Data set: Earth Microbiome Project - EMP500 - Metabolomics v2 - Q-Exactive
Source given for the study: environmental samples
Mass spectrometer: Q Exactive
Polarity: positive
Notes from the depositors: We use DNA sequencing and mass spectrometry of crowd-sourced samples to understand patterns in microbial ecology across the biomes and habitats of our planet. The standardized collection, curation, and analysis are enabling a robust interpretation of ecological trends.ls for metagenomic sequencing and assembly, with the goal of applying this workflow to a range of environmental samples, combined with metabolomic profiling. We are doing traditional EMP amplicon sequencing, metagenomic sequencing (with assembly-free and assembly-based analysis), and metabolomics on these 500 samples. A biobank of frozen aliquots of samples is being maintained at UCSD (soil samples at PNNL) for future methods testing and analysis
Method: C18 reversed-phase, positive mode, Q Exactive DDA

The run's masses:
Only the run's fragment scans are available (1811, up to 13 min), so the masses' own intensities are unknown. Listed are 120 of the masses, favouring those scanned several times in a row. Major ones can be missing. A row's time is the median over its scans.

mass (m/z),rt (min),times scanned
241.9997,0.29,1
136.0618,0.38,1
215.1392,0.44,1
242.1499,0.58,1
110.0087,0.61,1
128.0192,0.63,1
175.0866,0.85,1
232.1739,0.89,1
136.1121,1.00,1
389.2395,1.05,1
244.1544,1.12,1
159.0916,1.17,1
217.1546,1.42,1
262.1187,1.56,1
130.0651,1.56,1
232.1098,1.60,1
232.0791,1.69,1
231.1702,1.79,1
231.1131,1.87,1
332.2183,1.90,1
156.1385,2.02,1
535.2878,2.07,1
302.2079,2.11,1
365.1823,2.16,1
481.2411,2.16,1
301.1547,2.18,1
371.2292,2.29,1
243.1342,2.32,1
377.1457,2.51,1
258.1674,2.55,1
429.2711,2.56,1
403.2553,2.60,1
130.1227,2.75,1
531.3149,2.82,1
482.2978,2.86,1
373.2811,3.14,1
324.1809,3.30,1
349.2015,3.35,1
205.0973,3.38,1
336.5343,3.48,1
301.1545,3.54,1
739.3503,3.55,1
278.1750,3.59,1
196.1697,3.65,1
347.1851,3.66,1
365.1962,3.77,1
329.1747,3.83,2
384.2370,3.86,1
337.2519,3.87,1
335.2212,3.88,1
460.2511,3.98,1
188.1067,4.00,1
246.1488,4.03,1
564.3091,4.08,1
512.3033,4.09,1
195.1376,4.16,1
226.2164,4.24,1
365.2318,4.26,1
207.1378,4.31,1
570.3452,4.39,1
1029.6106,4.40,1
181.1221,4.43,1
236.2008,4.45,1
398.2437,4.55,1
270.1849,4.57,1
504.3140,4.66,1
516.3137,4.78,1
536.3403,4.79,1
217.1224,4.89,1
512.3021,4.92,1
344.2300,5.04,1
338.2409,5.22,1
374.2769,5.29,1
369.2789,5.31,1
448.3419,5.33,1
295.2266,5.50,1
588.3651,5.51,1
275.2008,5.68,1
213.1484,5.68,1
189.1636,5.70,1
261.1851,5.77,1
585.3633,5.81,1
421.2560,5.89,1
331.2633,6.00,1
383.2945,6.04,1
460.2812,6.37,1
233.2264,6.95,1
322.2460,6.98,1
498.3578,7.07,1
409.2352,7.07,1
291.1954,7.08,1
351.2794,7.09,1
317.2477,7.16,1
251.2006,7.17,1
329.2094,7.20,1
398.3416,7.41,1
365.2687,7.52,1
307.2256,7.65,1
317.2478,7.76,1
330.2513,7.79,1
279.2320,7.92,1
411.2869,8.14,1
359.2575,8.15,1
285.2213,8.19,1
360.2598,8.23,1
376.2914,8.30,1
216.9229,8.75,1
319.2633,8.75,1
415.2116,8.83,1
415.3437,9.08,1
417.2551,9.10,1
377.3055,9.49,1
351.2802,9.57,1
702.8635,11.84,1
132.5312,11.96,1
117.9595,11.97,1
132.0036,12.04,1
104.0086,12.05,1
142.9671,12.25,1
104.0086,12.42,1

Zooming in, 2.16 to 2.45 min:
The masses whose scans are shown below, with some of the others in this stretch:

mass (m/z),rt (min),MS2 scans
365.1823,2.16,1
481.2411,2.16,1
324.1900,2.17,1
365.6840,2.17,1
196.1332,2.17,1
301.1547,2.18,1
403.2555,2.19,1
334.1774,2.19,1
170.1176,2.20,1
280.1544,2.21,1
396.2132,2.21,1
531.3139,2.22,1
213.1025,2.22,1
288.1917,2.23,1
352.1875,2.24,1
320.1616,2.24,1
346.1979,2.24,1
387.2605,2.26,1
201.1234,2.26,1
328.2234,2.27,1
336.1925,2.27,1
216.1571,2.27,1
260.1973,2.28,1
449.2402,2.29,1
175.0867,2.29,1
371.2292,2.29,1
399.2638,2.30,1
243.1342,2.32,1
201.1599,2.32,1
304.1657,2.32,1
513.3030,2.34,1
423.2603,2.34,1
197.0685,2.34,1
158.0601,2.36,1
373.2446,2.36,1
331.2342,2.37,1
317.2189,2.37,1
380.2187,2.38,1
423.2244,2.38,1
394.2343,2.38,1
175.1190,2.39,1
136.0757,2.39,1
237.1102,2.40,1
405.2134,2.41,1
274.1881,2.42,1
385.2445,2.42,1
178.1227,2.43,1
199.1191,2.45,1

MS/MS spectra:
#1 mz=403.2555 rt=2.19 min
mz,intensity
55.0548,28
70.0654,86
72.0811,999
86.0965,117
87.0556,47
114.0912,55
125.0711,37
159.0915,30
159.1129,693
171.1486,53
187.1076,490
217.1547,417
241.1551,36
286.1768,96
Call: Ion C18H35N4O6+, likely [M+H]+ of C18H34N4O6; structure open. A better scan would help confirm this.
Annotated peaks:
  286.1768 C13H24N3O4+
  217.1547 C10H21N2O3+
  187.1076 C8H15N2O3+
  171.1486 C9H19N2O+
  159.1129 C7H15N2O2+
  114.0912 C6H12NO+
  87.0556 C3H7N2O+
  86.0965 C5H12N+
  72.0811 C4H10N+
  70.0654 C4H8N+

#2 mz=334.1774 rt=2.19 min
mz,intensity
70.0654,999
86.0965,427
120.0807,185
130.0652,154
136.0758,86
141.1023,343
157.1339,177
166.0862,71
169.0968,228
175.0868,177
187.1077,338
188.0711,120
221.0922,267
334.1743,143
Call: [M+H]+ of C17H23N3O4; a weak lead is Pro-Ala-Phe, CC(NC(=O)C1CCCN1)C(=O)NC(Cc1ccccc1)C(=O)O or something close to it.
Annotated peaks:
  334.1743 C17H24N3O4+ (precursor)
  221.0922 C11H13N2O3+
  188.0711 C11H10NO2+
  187.1077 C8H15N2O3+
  175.0868 C10H11N2O+
  169.0968 C8H13N2O2+
  166.0862 C9H12NO2+
  157.1339 C8H17N2O+
  141.1023 C7H13N2O+
  136.0758 C8H10NO+
  130.0652 C9H8N+
  120.0807 C8H10N+
  86.0965 C5H12N+
  70.0654 C4H8N+

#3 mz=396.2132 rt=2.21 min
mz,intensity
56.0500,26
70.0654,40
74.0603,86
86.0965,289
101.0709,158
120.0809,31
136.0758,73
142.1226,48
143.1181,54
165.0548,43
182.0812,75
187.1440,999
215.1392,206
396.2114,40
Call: Ion C19H30N3O6+, likely [M+H]+ of C19H29N3O6; structure open. Likely class: Polypeptides.
Annotated peaks:
  396.2114 C19H30N3O6+ (precursor)
  215.1392 C10H19N2O3+
  187.1440 C9H19N2O2+
  182.0812 C9H12NO3+
  165.0548 C9H9O3+
  143.1181 C7H15N2O+
  142.1226 C8H16NO+
  136.0758 C8H10NO+
  101.0709 C4H9N2O+
  86.0965 C5H12N+
  74.0603 C3H8NO+
Chance of each structure for C19H29N3O6 [M+H]+:
  0.27 Thr-Leu-Tyr, CC(C)CC(NC(=O)C(N)C(C)O)C(=O)NC(Cc1ccc(O)cc1)C(=O)O
  0.11 Thr-Ile-Tyr, CCC(C)C(NC(=O)C(N)C(C)O)C(=O)NC(Cc1ccc(O)cc1)C(=O)O
  0.62 none of these

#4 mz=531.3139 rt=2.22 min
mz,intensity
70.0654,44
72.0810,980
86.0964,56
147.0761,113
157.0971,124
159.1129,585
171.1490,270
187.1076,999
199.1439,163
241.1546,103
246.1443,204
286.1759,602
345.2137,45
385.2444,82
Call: The ion is C23H43N6O8+. This ion alone may not settle the call.
Annotated peaks:
  385.2444 C18H33N4O5+
  345.2137 C15H29N4O5+
  286.1759 C13H24N3O4+
  246.1443 C10H20N3O4+
  241.1546 C12H21N2O3+
  199.1439 C10H19N2O2+
  187.1076 C8H15N2O3+
  171.1490 C9H19N2O+
  159.1129 C7H15N2O2+
  157.0971 C7H13N2O2+
  147.0761 C5H11N2O3+
  86.0964 C5H12N+
  72.0810 C4H10N+
  70.0654 C4H8N+

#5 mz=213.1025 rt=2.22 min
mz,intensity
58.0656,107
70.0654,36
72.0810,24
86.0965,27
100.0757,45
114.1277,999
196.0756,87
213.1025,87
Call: The ion is C13H13N2O+. This ion alone may not settle the call. Much of the strong signal is not assigned to this ion.

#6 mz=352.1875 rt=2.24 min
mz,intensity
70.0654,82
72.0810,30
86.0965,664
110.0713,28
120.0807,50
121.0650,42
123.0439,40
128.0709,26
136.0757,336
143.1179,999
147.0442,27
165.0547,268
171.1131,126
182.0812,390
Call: Ion C17H26N3O5+, likely [M+H]+ of C17H25N3O5; structure open.
Annotated peaks:
  182.0812 C9H12NO3+
  171.1131 C8H15N2O2+
  165.0547 C9H9O3+
  143.1179 C7H15N2O+
  136.0757 C8H10NO+
  123.0439 C7H7O2+
  121.0650 C8H9O+
  120.0807 C8H10N+
  86.0965 C5H12N+
  70.0654 C4H8N+
Chance of each structure for C17H25N3O5 [M+H]+:
  0.20 Gly-Leu-Tyr, CC(C)CC(NC(=O)CN)C(=O)NC(Cc1ccc(O)cc1)C(=O)O
  0.12 Gly-Ile-Tyr, CCC(C)C(NC(=O)CN)C(=O)NC(Cc1ccc(O)cc1)C(=O)O
  0.68 none of these

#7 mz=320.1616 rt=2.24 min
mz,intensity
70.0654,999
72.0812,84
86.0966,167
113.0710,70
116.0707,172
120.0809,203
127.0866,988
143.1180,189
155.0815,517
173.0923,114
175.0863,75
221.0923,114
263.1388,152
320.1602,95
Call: [M+H]+ of C16H21N3O4; a weak lead is Gly-Phe-Pro, NCC(=O)NC(Cc1ccccc1)C(=O)N1CCCC1C(=O)O or something close to it.
Annotated peaks:
  320.1602 C16H22N3O4+ (precursor)
  263.1388 C14H19N2O3+ (C2H3NO lost)
  221.0923 C11H13N2O3+ (C5H9NO lost)
  175.0863 C10H11N2O+
  173.0923 C7H13N2O3+
  155.0815 C7H11N2O2+
  143.1180 C7H15N2O+
  127.0866 C6H11N2O+
  120.0809 C8H10N+
  116.0707 C5H10NO2+
  113.0710 C5H9N2O+
  86.0966 C5H12N+
  72.0812 C4H10N+
  70.0654 C4H8N+
Chance of each structure for C16H21N3O4 [M+H]+:
  0.34 Gly-Phe-Pro, NCC(=O)NC(Cc1ccccc1)C(=O)N1CCCC1C(=O)O
  0.15 Gly-Pro-Phe, NCC(=O)N1CCCC1C(=O)NC(Cc1ccccc1)C(=O)O
  0.51 none of these

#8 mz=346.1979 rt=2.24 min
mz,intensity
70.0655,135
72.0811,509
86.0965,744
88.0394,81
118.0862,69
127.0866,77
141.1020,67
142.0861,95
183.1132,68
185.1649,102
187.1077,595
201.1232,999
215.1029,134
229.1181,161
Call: [M+H]+ of C15H27N3O6; a weak lead is Asp-Leu-Val, CC(C)CC(NC(=O)C(N)CC(=O)O)C(=O)NC(C(=O)O)C(C)C or something close to it.
Annotated peaks:
  229.1181 C10H17N2O4+
  215.1029 C9H15N2O4+
  201.1232 C9H17N2O3+
  187.1077 C8H15N2O3+
  185.1649 C10H21N2O+
  183.1132 C9H15N2O2+
  142.0861 C7H12NO2+
  141.1020 C7H13N2O+
  127.0866 C6H11N2O+
  118.0862 C5H12NO2+
  88.0394 C3H6NO2+
  86.0965 C5H12N+
  72.0811 C4H10N+
  70.0655 C4H8N+
Chance of each structure for C15H27N3O6 [M+H]+:
  0.08 Asp-Leu-Val, CC(C)CC(NC(=O)C(N)CC(=O)O)C(=O)NC(C(=O)O)C(C)C
  0.07 Asp-Ile-Val, CCC(C)C(NC(=O)C(N)CC(=O)O)C(=O)NC(C(=O)O)C(C)C
  0.85 none of these

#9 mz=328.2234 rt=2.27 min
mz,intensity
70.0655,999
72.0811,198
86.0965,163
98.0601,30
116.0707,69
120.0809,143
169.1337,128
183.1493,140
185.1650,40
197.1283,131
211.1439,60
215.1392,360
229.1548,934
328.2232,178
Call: [M+H]+ of C16H29N3O4; a weak lead is Diprotin B, CC(C)CC(NC(=O)C1CCCN1C(=O)C(N)C(C)C)C(=O)O or something close to it. Likely class: Carboxylic acids and derivatives.
Annotated peaks:
  328.2232 C16H30N3O4+ (precursor)
  229.1548 C11H21N2O3+ (C5H9NO lost)
  215.1392 C10H19N2O3+
  211.1439 C11H19N2O2+
  197.1283 C10H17N2O2+
  185.1650 C10H21N2O+
  183.1493 C10H19N2O+
  169.1337 C9H17N2O+
  120.0809 C8H10N+
  116.0707 C5H10NO2+
  86.0965 C5H12N+
  72.0811 C4H10N+
  70.0655 C4H8N+
Chance of each structure for C16H29N3O4 [M+H]+:
  0.30 Diprotin B, CC(C)CC(NC(=O)C1CCCN1C(=O)C(N)C(C)C)C(=O)O
  0.11 CCC(C)C(NC(=O)C1CCCN1C(=O)C(N)C(C)C)C(=O)O
  0.59 none of these

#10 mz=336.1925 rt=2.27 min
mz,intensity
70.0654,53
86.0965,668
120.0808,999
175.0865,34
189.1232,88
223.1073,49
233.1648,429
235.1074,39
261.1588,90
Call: [M+H]+ of C17H25N3O4; a weak lead is Leu-Phe-Gly, CC(C)CC(N)C(=O)NC(Cc1ccccc1)C(=O)NCC(=O)O or something close to it.
Annotated peaks:
  261.1588 C15H21N2O2+ (C2H5NO2 lost)
  233.1648 C14H21N2O+
  223.1073 C11H15N2O3+
  189.1232 C8H17N2O3+
  120.0808 C8H10N+
  86.0965 C5H12N+
  70.0654 C4H8N+
Chance of each structure for C17H25N3O4 [M+H]+:
  0.38 Leu-Phe-Gly, CC(C)CC(N)C(=O)NC(Cc1ccccc1)C(=O)NCC(=O)O
  0.07 Ile-Phe-Gly, CCC(C)C(N)C(=O)NC(Cc1ccccc1)C(=O)NCC(=O)O
  0.55 none of these

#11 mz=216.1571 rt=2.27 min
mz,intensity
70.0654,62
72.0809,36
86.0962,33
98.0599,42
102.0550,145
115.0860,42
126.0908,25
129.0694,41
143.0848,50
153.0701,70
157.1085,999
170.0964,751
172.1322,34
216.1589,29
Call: Low-mass fragments fit 157.1085 C6H13N4O+.

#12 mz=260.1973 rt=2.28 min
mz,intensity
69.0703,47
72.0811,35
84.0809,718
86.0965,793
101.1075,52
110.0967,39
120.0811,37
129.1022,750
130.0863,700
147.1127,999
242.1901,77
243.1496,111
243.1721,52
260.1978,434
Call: Ion C12H26N3O3+, likely [M+H]+ of C12H25N3O3; structure open. Likely class: Carboxylic acids and derivatives.
Annotated peaks:
  260.1978 C12H26N3O3+ (precursor)
  147.1127 C6H15N2O2+
  130.0863 C6H12NO2+
  129.1022 C6H13N2O+
  101.1075 C5H13N2+
  86.0965 C5H12N+
  84.0809 C5H10N+
  69.0703 C5H9+
Chance of each structure for C12H25N3O3 [M+H]+:
  0.20 isoleucyl-lysine, CCC(C)C(N)C(=O)NC(CCCCN)C(=O)O
  0.12 leucyllysine, CC(C)CC(N)C(=O)NC(CCCCN)C(=O)O
  0.68 none of these

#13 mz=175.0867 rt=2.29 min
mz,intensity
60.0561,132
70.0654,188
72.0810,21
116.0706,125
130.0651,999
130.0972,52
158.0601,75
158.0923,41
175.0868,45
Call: Tentatively indole-3-acetamide, NC(=O)Cc1c[nH]c2ccccc12 (C10H10N2O, [M+H]+).
Annotated peaks:
  175.0868 C10H11N2O+ (precursor)
  158.0601 C10H8NO+ (NH3 lost)
  130.0651 C9H8N+ (CH3NO lost)
  70.0654 C4H8N+
Chance of each structure for C10H10N2O [M+H]+:
  0.56 indole-3-acetamide, NC(=O)Cc1c[nH]c2ccccc12
  0.44 none of these

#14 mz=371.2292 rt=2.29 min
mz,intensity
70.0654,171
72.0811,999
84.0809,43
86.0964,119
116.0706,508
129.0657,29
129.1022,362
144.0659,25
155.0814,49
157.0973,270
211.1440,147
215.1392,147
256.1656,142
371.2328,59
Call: Ion C17H31N4O5+, likely [M+H]+ of C17H30N4O5; structure open. Likely class: Polypeptides.
Annotated peaks:
  371.2328 C17H31N4O5+ (precursor)
  256.1656 C12H22N3O3+
  215.1392 C10H19N2O3+
  211.1440 C11H19N2O2+
  157.0973 C7H13N2O2+
  155.0814 C7H11N2O2+
  129.1022 C6H13N2O+
  116.0706 C5H10NO2+
  86.0964 C5H12N+
  84.0809 C5H10N+
  72.0811 C4H10N+
  70.0654 C4H8N+
Chance of each structure for C17H30N4O5 [M+H]+:
  0.16 CC(C)C(N)C(=O)NCC(=O)NC(C(=O)N1CCCC1C(=O)O)C(C)C (in silico)
  0.04 CC(C)C(NC(=O)CN)C(=O)NC(C(=O)N1CCCC1C(=O)O)C(C)C (in silico)
  0.80 none of these

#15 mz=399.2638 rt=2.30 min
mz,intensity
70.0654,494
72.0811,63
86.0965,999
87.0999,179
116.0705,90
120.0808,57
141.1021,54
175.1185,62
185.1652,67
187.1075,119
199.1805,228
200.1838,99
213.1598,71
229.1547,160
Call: Formula candidates: C24H35N2O3+ 0.44. Low-mass fragments fit 141.1021 C7H13N2O+, 120.0808 C8H10N+, 116.0705 C5H10NO2+, 86.0965 C5H12N+, 72.0811 C4H10N+, 70.0654 C4H8N+. Often a marker: 86.0965 (leucine or isoleucine immonium), 70.0654 (proline immonium); isomers are possible.

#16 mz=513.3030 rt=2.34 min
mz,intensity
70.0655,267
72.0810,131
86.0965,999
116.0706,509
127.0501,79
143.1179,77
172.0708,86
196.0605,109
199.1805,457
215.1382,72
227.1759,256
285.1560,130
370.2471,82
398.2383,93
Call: Ion C23H41N6O7+, likely [M+H]+ of C23H40N6O7; structure open. Likely class: Polypeptides.
Annotated peaks:
  285.1560 C12H21N4O4+
  227.1759 C12H23N2O2+
  215.1382 C10H19N2O3+
  199.1805 C11H23N2O+
  196.0605 C9H10NO4+
  172.0708 C6H10N3O3+
  143.1179 C7H15N2O+
  127.0501 C5H7N2O2+
  116.0706 C5H10NO2+
  86.0965 C5H12N+
  72.0810 C4H10N+
  70.0655 C4H8N+

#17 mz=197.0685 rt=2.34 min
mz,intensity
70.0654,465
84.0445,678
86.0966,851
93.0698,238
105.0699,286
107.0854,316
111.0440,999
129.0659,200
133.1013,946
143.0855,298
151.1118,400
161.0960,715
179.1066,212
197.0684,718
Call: Comes out with scan 13, and together they fit one molecule, C10H10N2O, as [M+H]+ there and [M+Na]+ here. The ion is then C10H10N2NaO+.

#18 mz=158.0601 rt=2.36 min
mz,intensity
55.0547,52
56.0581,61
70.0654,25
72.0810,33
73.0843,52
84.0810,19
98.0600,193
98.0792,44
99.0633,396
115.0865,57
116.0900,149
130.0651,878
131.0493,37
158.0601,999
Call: Elutes with scan 13, and together they fit one molecule, C10H10N2O, as [M+H]+ there and [M+H-NH3]+ here. The ion is then C10H8NO+.
Annotated peaks:
  158.0601 C10H8NO+ (precursor)
  131.0493 C9H7O+ (HCN lost)
  130.0651 C9H8N+ (CO lost)
Chance of each structure for C10H9NO2 [M+H-H2O]+:
  0.10 Indole-3-acetic acid, O=C(O)Cc1c[nH]c2ccccc12
  0.90 none of these

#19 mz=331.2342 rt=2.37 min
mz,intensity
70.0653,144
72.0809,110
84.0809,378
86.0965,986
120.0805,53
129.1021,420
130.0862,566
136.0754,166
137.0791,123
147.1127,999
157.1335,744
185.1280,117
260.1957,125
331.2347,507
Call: [M+H]+ of C15H30N4O4; a weak lead is alanylisoleucyllysine, CCC(C)C(NC(=O)C(C)N)C(=O)NC(CCCCN)C(=O)O or something close to it.
Annotated peaks:
  331.2347 C15H31N4O4+ (precursor)
  185.1280 C9H17N2O2+
  157.1335 C8H17N2O+
  147.1127 C6H15N2O2+
  136.0754 C8H10NO+
  130.0862 C6H12NO2+
  129.1021 C6H13N2O+
  120.0805 C8H10N+
  86.0965 C5H12N+
  84.0809 C5H10N+
  72.0809 C4H10N+
  70.0653 C4H8N+

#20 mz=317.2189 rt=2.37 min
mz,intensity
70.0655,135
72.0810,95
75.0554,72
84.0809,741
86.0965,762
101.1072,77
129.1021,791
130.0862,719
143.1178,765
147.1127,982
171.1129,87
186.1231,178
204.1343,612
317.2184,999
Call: Ion C14H29N4O4+, likely [M+H]+ of C14H28N4O4; structure open. Likely class: Polypeptides.
Annotated peaks:
  317.2184 C14H29N4O4+ (precursor)
  204.1343 C8H18N3O3+
  186.1231 C8H16N3O2+
  171.1129 C8H15N2O2+
  147.1127 C6H15N2O2+
  143.1178 C7H15N2O+
  130.0862 C6H12NO2+
  129.1021 C6H13N2O+
  101.1072 C5H13N2+
  86.0965 C5H12N+
  84.0809 C5H10N+
  75.0554 C2H7N2O+
  72.0810 C4H10N+
  70.0655 C4H8N+
Chance of each structure for C14H28N4O4 [M+H]+:
  0.15 leucylglycyllysine, CC(C)CC(N)C(=O)NCC(=O)NC(CCCCN)C(=O)O
  0.06 isoleucylglycyllysine, CCC(C)C(N)C(=O)NCC(=O)NC(CCCCN)C(=O)O
  0.79 none of these

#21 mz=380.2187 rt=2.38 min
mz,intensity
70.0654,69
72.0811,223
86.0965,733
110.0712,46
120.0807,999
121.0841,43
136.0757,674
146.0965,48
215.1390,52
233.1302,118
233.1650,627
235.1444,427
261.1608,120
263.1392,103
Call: Ion C19H30N3O5+, likely [M+H]+ of C19H29N3O5; structure open. Likely class: Polypeptides.
Annotated peaks:
  263.1392 C14H19N2O3+
  235.1444 C13H19N2O2+
  233.1650 C14H21N2O+
  215.1390 C10H19N2O3+
  146.0965 C10H12N+
  136.0757 C8H10NO+
  120.0807 C8H10N+
  110.0712 C5H8N3+
  86.0965 C5H12N+
  72.0811 C4H10N+
  70.0654 C4H8N+
Chance of each structure for C19H29N3O5 [M+H]+:
  0.22 Ile-Phe-Thr, CCC(C)C(N)C(=O)NC(Cc1ccccc1)C(=O)NC(C(=O)O)C(C)O
  0.19 Leu-Phe-Thr, CC(C)CC(N)C(=O)NC(Cc1ccccc1)C(=O)NC(C(=O)O)C(C)O
  0.59 none of these

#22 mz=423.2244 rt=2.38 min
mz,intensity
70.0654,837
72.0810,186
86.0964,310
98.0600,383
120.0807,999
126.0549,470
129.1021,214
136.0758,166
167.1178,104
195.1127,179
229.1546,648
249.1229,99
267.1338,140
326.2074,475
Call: Ion C20H31N4O6+, likely [M+H]+ of C20H30N4O6; structure open.
Annotated peaks:
  326.2074 C16H28N3O4+ (C4H3NO2 lost)
  267.1338 C13H19N2O4+
  249.1229 C13H17N2O3+
  229.1546 C11H21N2O3+
  195.1127 C10H15N2O2+
  167.1178 C9H15N2O+
  136.0758 C8H10NO+
  129.1021 C6H13N2O+
  126.0549 C6H8NO2+
  120.0807 C8H10N+
  98.0600 C5H8NO+
  86.0964 C5H12N+
  72.0810 C4H10N+
  70.0654 C4H8N+

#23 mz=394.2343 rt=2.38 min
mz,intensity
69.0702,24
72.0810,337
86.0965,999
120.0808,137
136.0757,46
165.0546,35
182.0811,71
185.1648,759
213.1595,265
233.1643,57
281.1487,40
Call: [M+H]+ of C20H31N3O5; a weak lead is Leu-Val-Tyr, CC(C)CC(N)C(=O)NC(C(=O)NC(Cc1ccc(O)cc1)C(=O)O)C(C)C or something close to it. Likely class: Polypeptides.
Annotated peaks:
  281.1487 C14H21N2O4+
  233.1643 C14H21N2O+
  213.1595 C11H21N2O2+
  185.1648 C10H21N2O+
  182.0811 C9H12NO3+
  136.0757 C8H10NO+
  120.0808 C8H10N+
  86.0965 C5H12N+
  72.0810 C4H10N+
Chance of each structure for C20H31N3O5 [M+H]+:
  0.41 Leu-Val-Tyr, CC(C)CC(N)C(=O)NC(C(=O)NC(Cc1ccc(O)cc1)C(=O)O)C(C)C
  0.12 Ile-Val-Tyr, CCC(C)C(N)C(=O)NC(C(=O)NC(Cc1ccc(O)cc1)C(=O)O)C(C)C
  0.47 none of these

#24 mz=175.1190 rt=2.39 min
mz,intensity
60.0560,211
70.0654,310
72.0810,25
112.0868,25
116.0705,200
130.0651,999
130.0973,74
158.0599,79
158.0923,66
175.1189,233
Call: [M+H]+ of C6H14N4O2, probably Arginine, NC(N)=NCCCC(N)C(=O)O. Much of the strong signal is not assigned to this ion.

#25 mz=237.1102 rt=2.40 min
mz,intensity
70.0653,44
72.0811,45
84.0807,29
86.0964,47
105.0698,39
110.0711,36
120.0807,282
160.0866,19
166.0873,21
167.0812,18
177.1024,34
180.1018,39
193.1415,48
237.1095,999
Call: Low-mass fragments fit 167.0812 C8H11N2O2+, 160.0866 C9H10N3+, 120.0807 C8H10N+, 110.0711 C5H8N3+, 105.0698 C8H9+, 86.0964 C5H12N+, 84.0807 C5H10N+, 72.0811 C4H10N+, 70.0653 C4H8N+. Often a marker: 120.0807 (phenylalanine immonium), 86.0964 (leucine or isoleucine immonium), 70.0653 (proline immonium); isomers are possible.

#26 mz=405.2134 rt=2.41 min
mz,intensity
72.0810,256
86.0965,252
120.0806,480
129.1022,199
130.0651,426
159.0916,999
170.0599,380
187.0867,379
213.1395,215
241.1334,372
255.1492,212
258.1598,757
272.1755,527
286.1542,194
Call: [M+H]+ of C20H28N4O5; a weak lead is CC(C)C(NC(=O)C(N)Cc1c[nH]c2ccccc12)C(=O)NC(C(=O)O)C(C)O or something close to it.
Annotated peaks:
  286.1542 C16H20N3O2+
  272.1755 C16H22N3O+
  258.1598 C15H20N3O+
  255.1492 C16H19N2O+
  241.1334 C15H17N2O+
  213.1395 C14H17N2+
  187.0867 C11H11N2O+
  170.0599 C11H8NO+
  159.0916 C10H11N2+
  130.0651 C9H8N+
  129.1022 C6H13N2O+
  120.0806 C8H10N+
  86.0965 C5H12N+
  72.0810 C4H10N+
Chance of each structure for C20H28N4O5 [M+H]+:
  0.14 CC(C)C(NC(=O)C(N)Cc1c[nH]c2ccccc12)C(=O)NC(C(=O)O)C(C)O
  0.86 none of these

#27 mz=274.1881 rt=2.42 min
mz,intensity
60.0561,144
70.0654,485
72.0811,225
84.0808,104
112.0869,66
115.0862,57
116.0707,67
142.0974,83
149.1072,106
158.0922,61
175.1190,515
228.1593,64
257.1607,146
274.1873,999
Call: Ion C11H24N5O3+, likely [M+H]+ of C11H23N5O3; structure open. Likely class: Carboxylic acids and derivatives.
Annotated peaks:
  274.1873 C11H24N5O3+ (precursor)
  257.1607 C11H21N4O3+ (NH3 lost)
  175.1190 C6H15N4O2+ (C5H9NO lost)
  158.0922 C6H12N3O2+
  149.1072 C9H13N2+
  142.0974 C6H12N3O+
  116.0707 C5H10NO2+
  115.0862 C5H11N2O+
  112.0869 C5H10N3+
  84.0808 C5H10N+
  72.0811 C4H10N+
  70.0654 C4H8N+

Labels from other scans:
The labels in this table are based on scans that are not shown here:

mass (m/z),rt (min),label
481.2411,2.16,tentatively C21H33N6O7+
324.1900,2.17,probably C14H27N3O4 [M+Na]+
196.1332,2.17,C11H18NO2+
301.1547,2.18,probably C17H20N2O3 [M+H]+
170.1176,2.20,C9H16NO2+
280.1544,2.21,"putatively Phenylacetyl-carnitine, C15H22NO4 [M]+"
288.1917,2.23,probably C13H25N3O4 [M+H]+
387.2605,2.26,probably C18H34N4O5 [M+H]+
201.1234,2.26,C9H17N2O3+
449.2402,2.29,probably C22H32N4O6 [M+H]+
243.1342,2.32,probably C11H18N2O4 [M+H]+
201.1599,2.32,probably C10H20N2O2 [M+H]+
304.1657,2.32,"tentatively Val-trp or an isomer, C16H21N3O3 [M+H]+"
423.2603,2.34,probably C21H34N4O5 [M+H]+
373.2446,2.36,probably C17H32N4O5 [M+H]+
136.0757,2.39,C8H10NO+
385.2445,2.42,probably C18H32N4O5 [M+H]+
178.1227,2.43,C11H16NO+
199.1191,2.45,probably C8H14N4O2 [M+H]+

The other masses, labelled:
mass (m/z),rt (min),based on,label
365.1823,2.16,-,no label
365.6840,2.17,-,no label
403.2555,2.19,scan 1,probably C18H34N4O6 [M+H]+
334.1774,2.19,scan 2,"tentatively Pro-Ala-Phe or an isomer, C17H23N3O4 [M+H]+"
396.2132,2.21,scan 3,probably C19H29N3O6 [M+H]+
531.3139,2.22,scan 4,probably C23H43N6O8+
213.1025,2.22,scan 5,probably C13H13N2O+ (the spectrum may be mixed)
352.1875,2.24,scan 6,probably C17H25N3O5 [M+H]+
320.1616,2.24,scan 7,"tentatively Gly-Phe-Pro or an isomer, C16H21N3O4 [M+H]+"
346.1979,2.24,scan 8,"tentatively Asp-Leu-Val or an isomer, C15H27N3O6 [M+H]+"
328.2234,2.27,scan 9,"tentatively Diprotin B or an isomer, C16H29N3O4 [M+H]+"
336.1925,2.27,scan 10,"tentatively Leu-Phe-Gly or an isomer, C17H25N3O4 [M+H]+"
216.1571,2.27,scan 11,no label
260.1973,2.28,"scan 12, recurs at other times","probably C12H25N3O3 [M+H]+ (perhaps background, or a peak's tail)"
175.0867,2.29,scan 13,"tentatively indole-3-acetamide, C10H10N2O [M+H]+"
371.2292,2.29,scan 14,probably C17H30N4O5 [M+H]+
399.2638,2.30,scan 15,no label
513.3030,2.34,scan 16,probably C23H40N6O7 [M+H]+
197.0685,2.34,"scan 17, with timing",probably [M+Na]+ of the molecule that gives 175.0867 (tentatively indole-3-acetamide)
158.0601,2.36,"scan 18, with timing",probably [M+H-NH3]+ of the molecule that gives 175.0867 (tentatively indole-3-acetamide)
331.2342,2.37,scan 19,"tentatively alanylisoleucyllysine or an isomer, C15H30N4O4 [M+H]+"
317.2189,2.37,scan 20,probably C14H28N4O4 [M+H]+
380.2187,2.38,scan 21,probably C19H29N3O5 [M+H]+
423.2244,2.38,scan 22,probably C20H30N4O6 [M+H]+
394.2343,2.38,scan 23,"tentatively Leu-Val-Tyr or an isomer, C20H31N3O5 [M+H]+"
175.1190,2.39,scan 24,"likely Arginine, C6H14N4O2 [M+H]+ (the spectrum may be mixed)"
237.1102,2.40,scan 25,no label
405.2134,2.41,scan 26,"tentatively CC(C)C(NC(=O)C(N)Cc1c[nH]c2ccccc12)C(=O)NC(C(=O)O)C(C)O or an isomer, C20H28N4O5 [M+H]+"
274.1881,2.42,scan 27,probably C11H23N5O3 [M+H]+

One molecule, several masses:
- At 2.29 min, 3 masses probably come from one molecule, tentatively indole-3-acetamide (C10H10N2O): 175.0867 [M+H]+, 197.0685 [M+Na]+ and 158.0601 [M+H-NH3]+.